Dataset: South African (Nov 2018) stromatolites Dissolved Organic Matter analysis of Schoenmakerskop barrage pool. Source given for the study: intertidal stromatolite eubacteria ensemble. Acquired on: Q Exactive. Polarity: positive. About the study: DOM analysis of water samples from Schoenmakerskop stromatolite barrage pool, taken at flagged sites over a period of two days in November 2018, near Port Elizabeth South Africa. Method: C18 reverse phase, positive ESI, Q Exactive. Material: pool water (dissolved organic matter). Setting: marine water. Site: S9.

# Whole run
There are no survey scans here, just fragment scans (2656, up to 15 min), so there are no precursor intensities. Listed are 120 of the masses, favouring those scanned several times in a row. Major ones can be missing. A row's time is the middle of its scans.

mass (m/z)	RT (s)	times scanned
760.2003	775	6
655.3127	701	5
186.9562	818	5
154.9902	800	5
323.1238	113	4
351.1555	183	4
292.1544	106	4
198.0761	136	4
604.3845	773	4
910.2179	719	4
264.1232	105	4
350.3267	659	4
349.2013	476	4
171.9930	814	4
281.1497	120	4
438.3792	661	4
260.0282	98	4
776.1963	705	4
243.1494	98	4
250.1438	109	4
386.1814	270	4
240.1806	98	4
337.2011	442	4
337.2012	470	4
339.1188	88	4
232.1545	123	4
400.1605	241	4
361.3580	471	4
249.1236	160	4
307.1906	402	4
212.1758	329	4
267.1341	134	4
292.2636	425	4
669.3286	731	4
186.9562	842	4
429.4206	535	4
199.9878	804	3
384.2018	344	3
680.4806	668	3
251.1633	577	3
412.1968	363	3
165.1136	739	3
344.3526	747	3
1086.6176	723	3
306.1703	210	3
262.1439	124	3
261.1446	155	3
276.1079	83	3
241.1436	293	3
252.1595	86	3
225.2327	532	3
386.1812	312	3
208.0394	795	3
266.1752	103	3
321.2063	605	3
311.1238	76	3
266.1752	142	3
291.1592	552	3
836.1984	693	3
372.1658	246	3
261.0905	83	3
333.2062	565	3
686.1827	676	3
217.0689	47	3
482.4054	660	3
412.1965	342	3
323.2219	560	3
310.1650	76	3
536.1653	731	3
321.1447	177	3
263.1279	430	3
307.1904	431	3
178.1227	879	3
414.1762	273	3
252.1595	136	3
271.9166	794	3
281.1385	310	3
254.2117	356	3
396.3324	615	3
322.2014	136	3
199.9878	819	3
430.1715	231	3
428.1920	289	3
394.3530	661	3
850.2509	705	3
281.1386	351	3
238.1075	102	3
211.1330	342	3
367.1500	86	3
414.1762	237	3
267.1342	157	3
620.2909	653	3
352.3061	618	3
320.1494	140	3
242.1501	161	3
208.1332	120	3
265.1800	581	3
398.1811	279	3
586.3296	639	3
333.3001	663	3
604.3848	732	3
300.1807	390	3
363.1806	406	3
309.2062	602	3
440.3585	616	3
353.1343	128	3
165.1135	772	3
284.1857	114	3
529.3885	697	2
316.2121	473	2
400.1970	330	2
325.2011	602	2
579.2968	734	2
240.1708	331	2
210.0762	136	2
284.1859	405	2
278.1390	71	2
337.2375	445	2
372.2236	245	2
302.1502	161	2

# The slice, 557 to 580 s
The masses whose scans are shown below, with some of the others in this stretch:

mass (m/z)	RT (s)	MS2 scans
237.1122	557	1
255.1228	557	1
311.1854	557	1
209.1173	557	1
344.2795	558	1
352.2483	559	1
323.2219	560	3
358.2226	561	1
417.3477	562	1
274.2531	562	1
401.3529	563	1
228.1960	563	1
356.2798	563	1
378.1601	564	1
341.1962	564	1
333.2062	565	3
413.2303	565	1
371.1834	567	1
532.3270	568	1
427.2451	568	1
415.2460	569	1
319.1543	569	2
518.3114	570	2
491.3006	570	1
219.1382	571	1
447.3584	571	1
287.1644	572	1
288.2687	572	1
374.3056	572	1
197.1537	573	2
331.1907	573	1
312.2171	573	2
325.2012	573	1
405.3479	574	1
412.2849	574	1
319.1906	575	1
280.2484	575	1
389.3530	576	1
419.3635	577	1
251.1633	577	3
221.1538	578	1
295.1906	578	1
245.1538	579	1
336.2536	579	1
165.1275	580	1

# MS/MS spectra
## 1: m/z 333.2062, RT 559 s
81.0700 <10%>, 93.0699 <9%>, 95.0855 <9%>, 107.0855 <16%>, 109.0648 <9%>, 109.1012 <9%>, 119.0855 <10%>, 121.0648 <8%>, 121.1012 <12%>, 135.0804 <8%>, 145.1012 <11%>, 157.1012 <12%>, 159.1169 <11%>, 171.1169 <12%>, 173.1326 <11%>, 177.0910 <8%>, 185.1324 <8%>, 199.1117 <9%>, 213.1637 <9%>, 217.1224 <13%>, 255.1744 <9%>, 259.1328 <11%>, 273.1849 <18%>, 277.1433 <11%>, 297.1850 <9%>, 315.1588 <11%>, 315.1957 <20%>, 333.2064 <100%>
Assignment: Ion formula C20H29O4+; adduct and structure open. Estimated probability 1.00.
Peak formulas, by exact mass:
333.2064: C20H29O4+ precursor
315.1957: C20H27O3+
297.1850: C20H25O2+
277.1433: C16H21O4+
273.1849: C18H25O2+
259.1328: C16H19O3+
255.1744: C18H23O+
217.1224: C14H17O2+
213.1637: C16H21+
199.1117: C14H15O+
185.1324: C14H17+
177.0910: C11H13O2+
173.1326: C13H17+
171.1169: C13H15+
159.1169: C12H15+
157.1012: C12H13+
145.1012: C11H13+
135.0804: C9H11O+
121.1012: C9H13+
121.0648: C8H9O+
119.0855: C9H11+
109.1012: C8H13+
109.0648: C7H9O+
107.0855: C8H11+
95.0855: C7H11+
93.0699: C7H9+
81.0700: C6H9+

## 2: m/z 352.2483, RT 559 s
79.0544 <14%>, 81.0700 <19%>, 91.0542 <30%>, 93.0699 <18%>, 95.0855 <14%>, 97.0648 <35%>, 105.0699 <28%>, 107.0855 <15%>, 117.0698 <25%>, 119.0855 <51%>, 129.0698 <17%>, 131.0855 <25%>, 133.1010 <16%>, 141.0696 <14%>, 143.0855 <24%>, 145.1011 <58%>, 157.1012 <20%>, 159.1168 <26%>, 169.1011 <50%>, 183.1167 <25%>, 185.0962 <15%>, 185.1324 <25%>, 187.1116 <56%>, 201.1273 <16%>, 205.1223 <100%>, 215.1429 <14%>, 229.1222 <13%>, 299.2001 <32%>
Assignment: C20H34NO4+; most likely C20H30O4 as [M+NH4]+. No structure assigned. Estimated probability 0.99.
Peak formulas, by exact mass:
299.2001: C20H27O2+
205.1223: C13H17O2+
187.1116: C13H15O+
185.1324: C14H17+
185.0962: C13H13O+
183.1167: C14H15+
169.1011: C13H13+
159.1168: C12H15+
157.1012: C12H13+
145.1011: C11H13+
143.0855: C11H11+
141.0696: C11H9+
133.1010: C10H13+
131.0855: C10H11+
129.0698: C10H9+
119.0855: C9H11+
117.0698: C9H9+
107.0855: C8H11+
105.0699: C8H9+
97.0648: C6H9O+
95.0855: C7H11+
93.0699: C7H9+
91.0542: C7H7+
81.0700: C6H9+
79.0544: C6H7+

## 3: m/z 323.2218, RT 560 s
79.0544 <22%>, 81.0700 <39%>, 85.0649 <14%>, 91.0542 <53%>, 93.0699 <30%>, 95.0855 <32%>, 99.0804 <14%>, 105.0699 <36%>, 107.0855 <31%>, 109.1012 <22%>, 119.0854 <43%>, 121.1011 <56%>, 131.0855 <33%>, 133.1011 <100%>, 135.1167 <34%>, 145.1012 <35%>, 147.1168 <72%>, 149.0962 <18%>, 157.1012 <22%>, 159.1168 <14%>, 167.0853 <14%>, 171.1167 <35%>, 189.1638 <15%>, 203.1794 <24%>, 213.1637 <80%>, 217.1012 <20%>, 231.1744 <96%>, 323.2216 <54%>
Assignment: Ion formula C19H31O4+; adduct and structure open. Estimated probability 1.00.
Peak formulas, by exact mass:
323.2216: C19H31O4+ precursor
231.1744: C16H23O+
213.1637: C16H21+
203.1794: C15H23+
189.1638: C14H21+
171.1167: C13H15+
167.0853: C13H11+
159.1168: C12H15+
157.1012: C12H13+
149.0962: C10H13O+
147.1168: C11H15+
145.1012: C11H13+
135.1167: C10H15+
133.1011: C10H13+
131.0855: C10H11+
121.1011: C9H13+
119.0854: C9H11+
109.1012: C8H13+
107.0855: C8H11+
105.0699: C8H9+
99.0804: C6H11O+
95.0855: C7H11+
93.0699: C7H9+
91.0542: C7H7+
85.0649: C5H9O+
81.0700: C6H9+
79.0544: C6H7+

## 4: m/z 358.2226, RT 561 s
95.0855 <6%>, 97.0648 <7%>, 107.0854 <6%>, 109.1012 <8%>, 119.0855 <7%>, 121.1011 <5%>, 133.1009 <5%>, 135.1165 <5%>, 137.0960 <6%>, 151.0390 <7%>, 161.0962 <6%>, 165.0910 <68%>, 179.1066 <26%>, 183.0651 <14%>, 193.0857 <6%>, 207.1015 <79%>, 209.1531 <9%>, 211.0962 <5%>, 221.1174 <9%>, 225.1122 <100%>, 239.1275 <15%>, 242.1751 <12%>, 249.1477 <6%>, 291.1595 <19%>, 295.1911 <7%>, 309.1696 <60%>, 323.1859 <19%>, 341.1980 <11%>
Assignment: Ion formula C18H32NO6+; adduct and structure open. Estimated probability 1.00.
Peak formulas, by exact mass:
323.1859: C18H27O5+
309.1696: C17H25O5+
295.1911: C17H27O4+
291.1595: C17H23O4+
249.1477: C15H21O3+
242.1751: C13H24NO3+
239.1275: C13H19O4+
225.1122: C12H17O4+
211.0962: C11H15O4+
209.1531: C13H21O2+
193.0857: C11H13O3+
183.0651: C9H11O4+
179.1066: C11H15O2+
165.0910: C10H13O2+
161.0962: C11H13O+
151.0390: C8H7O3+
137.0960: C9H13O+
135.1165: C10H15+
133.1009: C10H13+
121.1011: C9H13+
119.0855: C9H11+
109.1012: C8H13+
107.0854: C8H11+
97.0648: C6H9O+
95.0855: C7H11+

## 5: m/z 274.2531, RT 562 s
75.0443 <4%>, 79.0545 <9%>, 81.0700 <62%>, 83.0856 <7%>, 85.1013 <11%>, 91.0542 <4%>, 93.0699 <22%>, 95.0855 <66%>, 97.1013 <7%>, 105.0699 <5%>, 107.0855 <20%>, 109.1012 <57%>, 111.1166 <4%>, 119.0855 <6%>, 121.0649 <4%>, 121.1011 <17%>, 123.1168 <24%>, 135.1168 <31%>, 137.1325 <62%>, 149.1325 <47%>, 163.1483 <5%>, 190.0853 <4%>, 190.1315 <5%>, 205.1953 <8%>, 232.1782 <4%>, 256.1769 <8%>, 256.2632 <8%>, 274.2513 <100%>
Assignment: Ion formula C19H32N+; adduct and structure open. Estimated probability 1.00.
Peak formulas, by exact mass:
274.2513: C19H32N+ precursor
205.1953: C15H25+
163.1483: C12H19+
149.1325: C11H17+
137.1325: C10H17+
135.1168: C10H15+
123.1168: C9H15+
121.1011: C9H13+
119.0855: C9H11+
111.1166: C8H15+
109.1012: C8H13+
107.0855: C8H11+
105.0699: C8H9+
97.1013: C7H13+
95.0855: C7H11+
93.0699: C7H9+
91.0542: C7H7+
85.1013: C6H13+
83.0856: C6H11+
81.0700: C6H9+
79.0545: C6H7+

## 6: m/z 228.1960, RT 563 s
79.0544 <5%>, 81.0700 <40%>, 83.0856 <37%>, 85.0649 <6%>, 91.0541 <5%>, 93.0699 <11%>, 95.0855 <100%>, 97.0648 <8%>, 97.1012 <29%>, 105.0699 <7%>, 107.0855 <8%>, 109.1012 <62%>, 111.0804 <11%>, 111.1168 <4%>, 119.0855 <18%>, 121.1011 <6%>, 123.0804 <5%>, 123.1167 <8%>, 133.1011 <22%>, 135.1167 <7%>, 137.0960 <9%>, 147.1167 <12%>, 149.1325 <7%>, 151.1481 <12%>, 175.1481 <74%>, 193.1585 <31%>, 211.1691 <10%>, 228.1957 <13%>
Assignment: Ion formula C13H26NO2+; adduct and structure open. Estimated probability 1.00. Class: Fatty Acyls.
Peak formulas, by exact mass:
228.1957: C13H26NO2+ precursor
211.1691: C13H23O2+
193.1585: C13H21O+
175.1481: C13H19+
151.1481: C11H19+
149.1325: C11H17+
147.1167: C11H15+
135.1167: C10H15+
133.1011: C10H13+
123.1167: C9H15+
123.0804: C8H11O+
121.1011: C9H13+
119.0855: C9H11+
111.1168: C8H15+
111.0804: C7H11O+
109.1012: C8H13+
107.0855: C8H11+
105.0699: C8H9+
97.1012: C7H13+
97.0648: C6H9O+
95.0855: C7H11+
93.0699: C7H9+
91.0541: C7H7+
85.0649: C5H9O+
83.0856: C6H11+
81.0700: C6H9+
79.0544: C6H7+

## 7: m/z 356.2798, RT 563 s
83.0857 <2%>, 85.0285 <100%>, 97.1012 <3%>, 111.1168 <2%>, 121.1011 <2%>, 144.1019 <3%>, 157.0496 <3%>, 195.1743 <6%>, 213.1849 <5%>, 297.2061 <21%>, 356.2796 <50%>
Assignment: [M+H]+ of CAR 13:1, C20H37NO4 (rule-based lipid annotation).
Peak formulas, by exact mass:
356.2796: C20H38NO4+ precursor
297.2061: C17H29O4+
213.1849: C13H25O2+
195.1743: C13H23O+
85.0285: C4H5O2+

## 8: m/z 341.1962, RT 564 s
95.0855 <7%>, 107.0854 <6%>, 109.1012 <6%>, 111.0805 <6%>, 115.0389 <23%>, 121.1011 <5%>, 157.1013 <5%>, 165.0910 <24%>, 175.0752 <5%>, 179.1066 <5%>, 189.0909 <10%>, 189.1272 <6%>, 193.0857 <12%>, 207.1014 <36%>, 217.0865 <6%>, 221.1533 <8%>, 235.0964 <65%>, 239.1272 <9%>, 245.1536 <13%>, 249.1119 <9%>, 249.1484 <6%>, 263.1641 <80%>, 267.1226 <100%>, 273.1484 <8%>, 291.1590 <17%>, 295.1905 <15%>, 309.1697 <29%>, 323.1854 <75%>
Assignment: Ion formula C18H29O6+; adduct and structure open. Estimated probability 0.99.
Peak formulas, by exact mass:
323.1854: C18H27O5+
309.1697: C17H25O5+
295.1905: C17H27O4+
291.1590: C17H23O4+
273.1484: C17H21O3+
267.1226: C14H19O5+
263.1641: C16H23O3+
249.1484: C15H21O3+
245.1536: C16H21O2+
239.1272: C13H19O4+
221.1533: C14H21O2+
207.1014: C12H15O3+
193.0857: C11H13O3+
189.1272: C13H17O+
179.1066: C11H15O2+
175.0752: C11H11O2+
165.0910: C10H13O2+
157.1013: C12H13+
121.1011: C9H13+
115.0389: C5H7O3+
111.0805: C7H11O+
109.1012: C8H13+
107.0854: C8H11+
95.0855: C7H11+

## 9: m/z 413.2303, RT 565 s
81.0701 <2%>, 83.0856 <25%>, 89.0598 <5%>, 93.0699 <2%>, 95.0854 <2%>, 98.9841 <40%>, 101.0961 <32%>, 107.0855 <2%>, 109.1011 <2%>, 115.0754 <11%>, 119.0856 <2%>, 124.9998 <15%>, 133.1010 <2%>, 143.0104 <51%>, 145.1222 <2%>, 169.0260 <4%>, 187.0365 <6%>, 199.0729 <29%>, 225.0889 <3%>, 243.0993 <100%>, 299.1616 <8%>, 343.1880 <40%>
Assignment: C18H38O8P+; most likely C18H37O8P as [M+H]+. No structure assigned. Estimated probability 0.93. Class: Organic phosphoric acids and derivatives.
Peak formulas, by exact mass:
343.1880: C14H32O7P+
299.1616: C12H28O6P+
243.0993: C8H20O6P+
199.0729: C6H16O5P+
187.0365: C4H12O6P+
169.0260: C4H10O5P+
143.0104: C2H8O5P+
124.9998: C2H6O4P+
115.0754: C6H11O2+
101.0961: C6H13O+
98.9841: H4O4P+
89.0598: C4H9O2+
83.0856: C6H11+

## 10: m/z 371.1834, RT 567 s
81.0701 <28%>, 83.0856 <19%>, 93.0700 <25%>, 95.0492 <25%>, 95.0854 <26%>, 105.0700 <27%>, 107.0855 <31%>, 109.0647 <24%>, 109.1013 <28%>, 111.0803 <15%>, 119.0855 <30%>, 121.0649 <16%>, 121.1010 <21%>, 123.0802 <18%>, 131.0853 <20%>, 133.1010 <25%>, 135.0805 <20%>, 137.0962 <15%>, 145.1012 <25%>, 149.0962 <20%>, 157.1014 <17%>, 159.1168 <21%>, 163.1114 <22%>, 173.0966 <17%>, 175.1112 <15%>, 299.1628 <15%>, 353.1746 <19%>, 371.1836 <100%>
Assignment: C20H28NaO5+; most likely C20H28O5 as [M+Na]+. No structure assigned. Estimated probability 0.95. Class: Prenol lipids.
Peak formulas, by exact mass:
371.1836: C20H28NaO5+ precursor
175.1112: C12H15O+
173.0966: C12H13O+
163.1114: C11H15O+
159.1168: C12H15+
157.1014: C12H13+
149.0962: C10H13O+
145.1012: C11H13+
137.0962: C9H13O+
135.0805: C9H11O+
133.1010: C10H13+
131.0853: C10H11+
123.0802: C8H11O+
121.1010: C9H13+
121.0649: C8H9O+
119.0855: C9H11+
111.0803: C7H11O+
109.1013: C8H13+
109.0647: C7H9O+
107.0855: C8H11+
105.0700: C8H9+
95.0854: C7H11+
95.0492: C6H7O+
93.0700: C7H9+
83.0856: C6H11+
81.0701: C6H9+

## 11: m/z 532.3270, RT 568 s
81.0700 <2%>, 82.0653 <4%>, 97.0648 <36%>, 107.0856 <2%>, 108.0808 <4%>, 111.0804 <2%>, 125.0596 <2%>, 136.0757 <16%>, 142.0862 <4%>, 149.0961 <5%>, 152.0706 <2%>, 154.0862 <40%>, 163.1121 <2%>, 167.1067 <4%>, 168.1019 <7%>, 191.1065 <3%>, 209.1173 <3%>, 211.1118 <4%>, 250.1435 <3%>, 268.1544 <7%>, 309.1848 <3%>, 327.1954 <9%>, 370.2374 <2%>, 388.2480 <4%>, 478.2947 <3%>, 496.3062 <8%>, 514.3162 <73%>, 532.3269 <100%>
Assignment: C30H46NO7+; most likely C30H45NO7 as [M+H]+. No structure assigned. Estimated probability 0.85.
Peak formulas, by exact mass:
532.3269: C30H46NO7+ precursor
514.3162: C30H44NO6+
496.3062: C30H42NO5+
388.2480: C23H34NO4+
327.1954: C21H27O3+
309.1848: C21H25O2+
268.1544: C14H22NO4+
211.1118: C15H15O+
209.1173: C12H17O3+
168.1019: C9H14NO2+
167.1067: C10H15O2+
154.0862: C8H12NO2+
149.0961: C10H13O+
142.0862: C7H12NO2+
136.0757: C8H10NO+
108.0808: C7H10N+
97.0648: C6H9O+
82.0653: C5H8N+

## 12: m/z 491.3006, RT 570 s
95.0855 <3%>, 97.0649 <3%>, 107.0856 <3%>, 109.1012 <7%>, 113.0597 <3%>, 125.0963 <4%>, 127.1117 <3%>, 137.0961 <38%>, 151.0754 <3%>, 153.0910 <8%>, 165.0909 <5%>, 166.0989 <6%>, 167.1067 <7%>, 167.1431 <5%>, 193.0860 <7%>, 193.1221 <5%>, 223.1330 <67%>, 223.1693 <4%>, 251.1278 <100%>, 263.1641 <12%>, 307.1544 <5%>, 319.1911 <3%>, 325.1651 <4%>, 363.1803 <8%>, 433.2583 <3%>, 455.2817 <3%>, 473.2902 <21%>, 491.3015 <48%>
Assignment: Ion formula C28H43O7+; adduct and structure open. Estimated probability 1.00. Class: Pyrans.
Peak formulas, by exact mass:
491.3015: C28H43O7+ precursor
473.2902: C28H41O6+
363.1803: C20H27O6+
307.1544: C17H23O5+
263.1641: C16H23O3+
251.1278: C14H19O4+
223.1330: C13H19O3+
193.1221: C12H17O2+
193.0860: C11H13O3+
167.1431: C11H19O+
167.1067: C10H15O2+
165.0909: C10H13O2+
153.0910: C9H13O2+
137.0961: C9H13O+
109.1012: C8H13+

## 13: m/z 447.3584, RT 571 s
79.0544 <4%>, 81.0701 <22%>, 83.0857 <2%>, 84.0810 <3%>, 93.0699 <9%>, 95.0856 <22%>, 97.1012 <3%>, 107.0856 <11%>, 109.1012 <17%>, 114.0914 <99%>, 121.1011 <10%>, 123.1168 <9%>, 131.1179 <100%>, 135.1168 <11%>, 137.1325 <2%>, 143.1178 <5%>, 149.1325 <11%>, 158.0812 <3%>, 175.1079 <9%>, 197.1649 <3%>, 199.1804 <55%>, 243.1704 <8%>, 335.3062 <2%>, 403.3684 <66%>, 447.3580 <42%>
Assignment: C27H47N2O3+; most likely C27H46N2O3 as [M+H]+. No structure assigned. Estimated probability 0.98. Class: Prenol lipids.
Peak formulas, by exact mass:
447.3580: C27H47N2O3+ precursor
403.3684: C26H47N2O+
243.1704: C12H23N2O3+
199.1804: C11H23N2O+
175.1079: C7H15N2O3+
149.1325: C11H17+
143.1178: C7H15N2O+
135.1168: C10H15+
131.1179: C6H15N2O+
123.1168: C9H15+
121.1011: C9H13+
114.0914: C6H12NO+
109.1012: C8H13+
107.0856: C8H11+
95.0856: C7H11+
93.0699: C7H9+
81.0701: C6H9+
79.0544: C6H7+

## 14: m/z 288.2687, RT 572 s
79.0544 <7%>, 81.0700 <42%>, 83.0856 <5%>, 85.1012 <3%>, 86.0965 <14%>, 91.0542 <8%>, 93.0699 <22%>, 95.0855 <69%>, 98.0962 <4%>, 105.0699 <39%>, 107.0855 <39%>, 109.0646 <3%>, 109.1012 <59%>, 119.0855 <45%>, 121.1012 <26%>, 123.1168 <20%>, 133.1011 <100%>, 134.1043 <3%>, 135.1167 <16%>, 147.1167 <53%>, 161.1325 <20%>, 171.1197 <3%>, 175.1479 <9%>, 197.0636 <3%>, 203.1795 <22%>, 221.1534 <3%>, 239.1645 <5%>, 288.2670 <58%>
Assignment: Ion formula C20H34N+; adduct and structure open. Estimated probability 0.98.
Peak formulas, by exact mass:
288.2670: C20H34N+ precursor
203.1795: C15H23+
175.1479: C13H19+
161.1325: C12H17+
147.1167: C11H15+
135.1167: C10H15+
133.1011: C10H13+
123.1168: C9H15+
121.1012: C9H13+
119.0855: C9H11+
109.1012: C8H13+
107.0855: C8H11+
105.0699: C8H9+
95.0855: C7H11+
93.0699: C7H9+
91.0542: C7H7+
86.0965: C5H12N+
83.0856: C6H11+
81.0700: C6H9+
79.0544: C6H7+

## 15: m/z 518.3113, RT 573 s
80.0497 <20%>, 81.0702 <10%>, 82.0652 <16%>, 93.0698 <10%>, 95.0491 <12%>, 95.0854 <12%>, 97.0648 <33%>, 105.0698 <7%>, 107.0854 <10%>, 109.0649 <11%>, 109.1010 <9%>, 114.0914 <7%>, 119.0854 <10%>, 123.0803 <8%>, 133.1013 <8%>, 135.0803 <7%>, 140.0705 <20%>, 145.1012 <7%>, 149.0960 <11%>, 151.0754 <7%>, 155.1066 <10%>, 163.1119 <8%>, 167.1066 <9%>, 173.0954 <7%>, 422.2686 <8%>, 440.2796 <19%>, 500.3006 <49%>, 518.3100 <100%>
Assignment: Ion formula C29H44NO7+; adduct and structure open. Estimated probability 0.97.
Peak formulas, by exact mass:
518.3100: C29H44NO7+ precursor
500.3006: C29H42NO6+
440.2796: C27H38NO4+
422.2686: C27H36NO3+
173.0954: C12H13O+
167.1066: C10H15O2+
163.1119: C11H15O+
155.1066: C9H15O2+
151.0754: C9H11O2+
149.0960: C10H13O+
145.1012: C11H13+
140.0705: C7H10NO2+
135.0803: C9H11O+
133.1013: C10H13+
123.0803: C8H11O+
119.0854: C9H11+
114.0914: C6H12NO+
109.1010: C8H13+
109.0649: C7H9O+
107.0854: C8H11+
105.0698: C8H9+
97.0648: C6H9O+
95.0854: C7H11+
95.0491: C6H7O+
93.0698: C7H9+
82.0652: C5H8N+
81.0702: C6H9+
80.0497: C5H6N+

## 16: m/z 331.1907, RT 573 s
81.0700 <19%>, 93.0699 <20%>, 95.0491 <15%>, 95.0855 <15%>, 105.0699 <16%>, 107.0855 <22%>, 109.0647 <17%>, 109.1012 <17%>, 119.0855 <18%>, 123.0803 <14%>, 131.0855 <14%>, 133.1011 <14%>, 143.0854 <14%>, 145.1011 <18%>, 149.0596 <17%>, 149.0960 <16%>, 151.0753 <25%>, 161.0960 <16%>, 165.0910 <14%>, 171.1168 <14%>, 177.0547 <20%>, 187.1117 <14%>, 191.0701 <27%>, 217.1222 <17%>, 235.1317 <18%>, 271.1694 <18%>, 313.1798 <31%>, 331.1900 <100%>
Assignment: Ion formula C20H27O4+; adduct and structure open. Estimated probability 0.99.
Peak formulas, by exact mass:
331.1900: C20H27O4+ precursor
313.1798: C20H25O3+
271.1694: C18H23O2+
217.1222: C14H17O2+
191.0701: C11H11O3+
187.1117: C13H15O+
177.0547: C10H9O3+
171.1168: C13H15+
165.0910: C10H13O2+
161.0960: C11H13O+
151.0753: C9H11O2+
149.0960: C10H13O+
149.0596: C9H9O2+
145.1011: C11H13+
143.0854: C11H11+
133.1011: C10H13+
131.0855: C10H11+
123.0803: C8H11O+
119.0855: C9H11+
109.1012: C8H13+
109.0647: C7H9O+
107.0855: C8H11+
105.0699: C8H9+
95.0855: C7H11+
95.0491: C6H7O+
93.0699: C7H9+
81.0700: C6H9+

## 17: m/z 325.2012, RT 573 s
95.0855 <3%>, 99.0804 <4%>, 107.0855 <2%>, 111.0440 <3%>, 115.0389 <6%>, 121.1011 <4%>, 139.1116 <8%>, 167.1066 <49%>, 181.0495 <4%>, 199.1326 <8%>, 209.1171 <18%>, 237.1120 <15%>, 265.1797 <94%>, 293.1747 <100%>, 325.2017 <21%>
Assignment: Ion formula C18H29O5+; adduct and structure open. Estimated probability 1.00.
Peak formulas, by exact mass:
325.2017: C18H29O5+ precursor
293.1747: C17H25O4+
265.1797: C16H25O3+
237.1120: C13H17O4+
209.1171: C12H17O3+
199.1326: C11H19O3+
181.0495: C9H9O4+
167.1066: C10H15O2+
139.1116: C9H15O+
121.1011: C9H13+
115.0389: C5H7O3+
99.0804: C6H11O+

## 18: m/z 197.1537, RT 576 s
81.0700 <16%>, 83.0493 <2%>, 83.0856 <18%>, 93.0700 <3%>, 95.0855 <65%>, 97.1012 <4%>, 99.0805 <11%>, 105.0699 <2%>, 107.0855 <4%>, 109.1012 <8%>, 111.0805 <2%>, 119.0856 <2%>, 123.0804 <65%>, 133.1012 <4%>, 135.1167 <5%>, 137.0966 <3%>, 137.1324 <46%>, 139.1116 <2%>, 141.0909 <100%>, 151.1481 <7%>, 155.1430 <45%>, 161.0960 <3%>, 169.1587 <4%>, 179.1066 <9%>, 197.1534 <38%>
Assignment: Ion formula C12H21O2+; adduct and structure open. Estimated probability 1.00.
Peak formulas, by exact mass:
197.1534: C12H21O2+ precursor
169.1587: C11H21O+
155.1430: C10H19O+
151.1481: C11H19+
141.0909: C8H13O2+
137.1324: C10H17+
135.1167: C10H15+
123.0804: C8H11O+
109.1012: C8H13+
99.0805: C6H11O+
95.0855: C7H11+
83.0856: C6H11+
81.0700: C6H9+

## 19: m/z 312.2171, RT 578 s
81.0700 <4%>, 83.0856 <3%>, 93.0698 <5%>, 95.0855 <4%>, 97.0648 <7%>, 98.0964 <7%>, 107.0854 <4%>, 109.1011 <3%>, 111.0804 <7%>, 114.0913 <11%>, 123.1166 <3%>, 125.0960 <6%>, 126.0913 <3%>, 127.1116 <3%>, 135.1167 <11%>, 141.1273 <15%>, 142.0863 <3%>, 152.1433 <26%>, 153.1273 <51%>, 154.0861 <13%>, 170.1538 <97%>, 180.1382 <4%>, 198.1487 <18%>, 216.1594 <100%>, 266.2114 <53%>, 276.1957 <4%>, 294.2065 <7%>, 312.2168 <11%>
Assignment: Ion formula C17H30NO4+; adduct and structure open. Estimated probability 1.00. Class: Carboxylic acids and derivatives.
Peak formulas, by exact mass:
312.2168: C17H30NO4+ precursor
294.2065: C17H28NO3+
276.1957: C17H26NO2+
266.2114: C16H28NO2+
216.1594: C11H22NO3+
198.1487: C11H20NO2+
170.1538: C10H20NO+
154.0861: C8H12NO2+
153.1273: C10H17O+
152.1433: C10H18N+
141.1273: C9H17O+
135.1167: C10H15+
125.0960: C8H13O+
114.0913: C6H12NO+
111.0804: C7H11O+
98.0964: C6H12N+
97.0648: C6H9O+
93.0698: C7H9+

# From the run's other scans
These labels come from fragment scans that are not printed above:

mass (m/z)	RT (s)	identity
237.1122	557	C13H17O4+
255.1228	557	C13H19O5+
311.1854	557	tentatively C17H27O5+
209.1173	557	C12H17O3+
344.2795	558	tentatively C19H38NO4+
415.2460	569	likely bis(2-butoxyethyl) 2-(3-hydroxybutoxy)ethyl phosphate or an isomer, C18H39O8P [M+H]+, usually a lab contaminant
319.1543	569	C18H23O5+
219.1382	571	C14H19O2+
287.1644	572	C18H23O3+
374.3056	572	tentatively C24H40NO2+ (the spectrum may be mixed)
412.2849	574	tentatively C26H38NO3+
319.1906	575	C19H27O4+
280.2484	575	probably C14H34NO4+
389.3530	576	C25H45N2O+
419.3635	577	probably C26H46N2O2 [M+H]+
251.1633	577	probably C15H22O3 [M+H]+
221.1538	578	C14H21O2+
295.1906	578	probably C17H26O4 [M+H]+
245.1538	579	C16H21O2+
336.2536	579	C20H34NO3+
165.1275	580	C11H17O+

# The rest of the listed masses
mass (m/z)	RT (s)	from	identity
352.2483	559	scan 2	probably C20H30O4 [M+NH4]+
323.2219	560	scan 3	C19H31O4+
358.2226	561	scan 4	C18H32NO6+
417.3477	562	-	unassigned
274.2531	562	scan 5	C19H32N+
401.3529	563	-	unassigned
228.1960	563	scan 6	C13H26NO2+
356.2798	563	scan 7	CAR 13:1, C20H37NO4 [M+H]+
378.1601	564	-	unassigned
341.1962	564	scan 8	C18H29O6+
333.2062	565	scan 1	C20H29O4+
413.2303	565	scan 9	probably C18H37O8P [M+H]+
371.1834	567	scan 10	probably C20H28O5 [M+Na]+
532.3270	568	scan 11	probably C30H45NO7 [M+H]+
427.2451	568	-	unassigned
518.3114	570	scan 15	C29H44NO7+
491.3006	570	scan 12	C28H43O7+
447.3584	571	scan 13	probably C27H46N2O3 [M+H]+
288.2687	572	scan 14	C20H34N+
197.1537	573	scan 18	C12H21O2+
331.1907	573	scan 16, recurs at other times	C20H27O4+ (perhaps background, or a peak's tail)
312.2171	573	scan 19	C17H30NO4+
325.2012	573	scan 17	C18H29O5+
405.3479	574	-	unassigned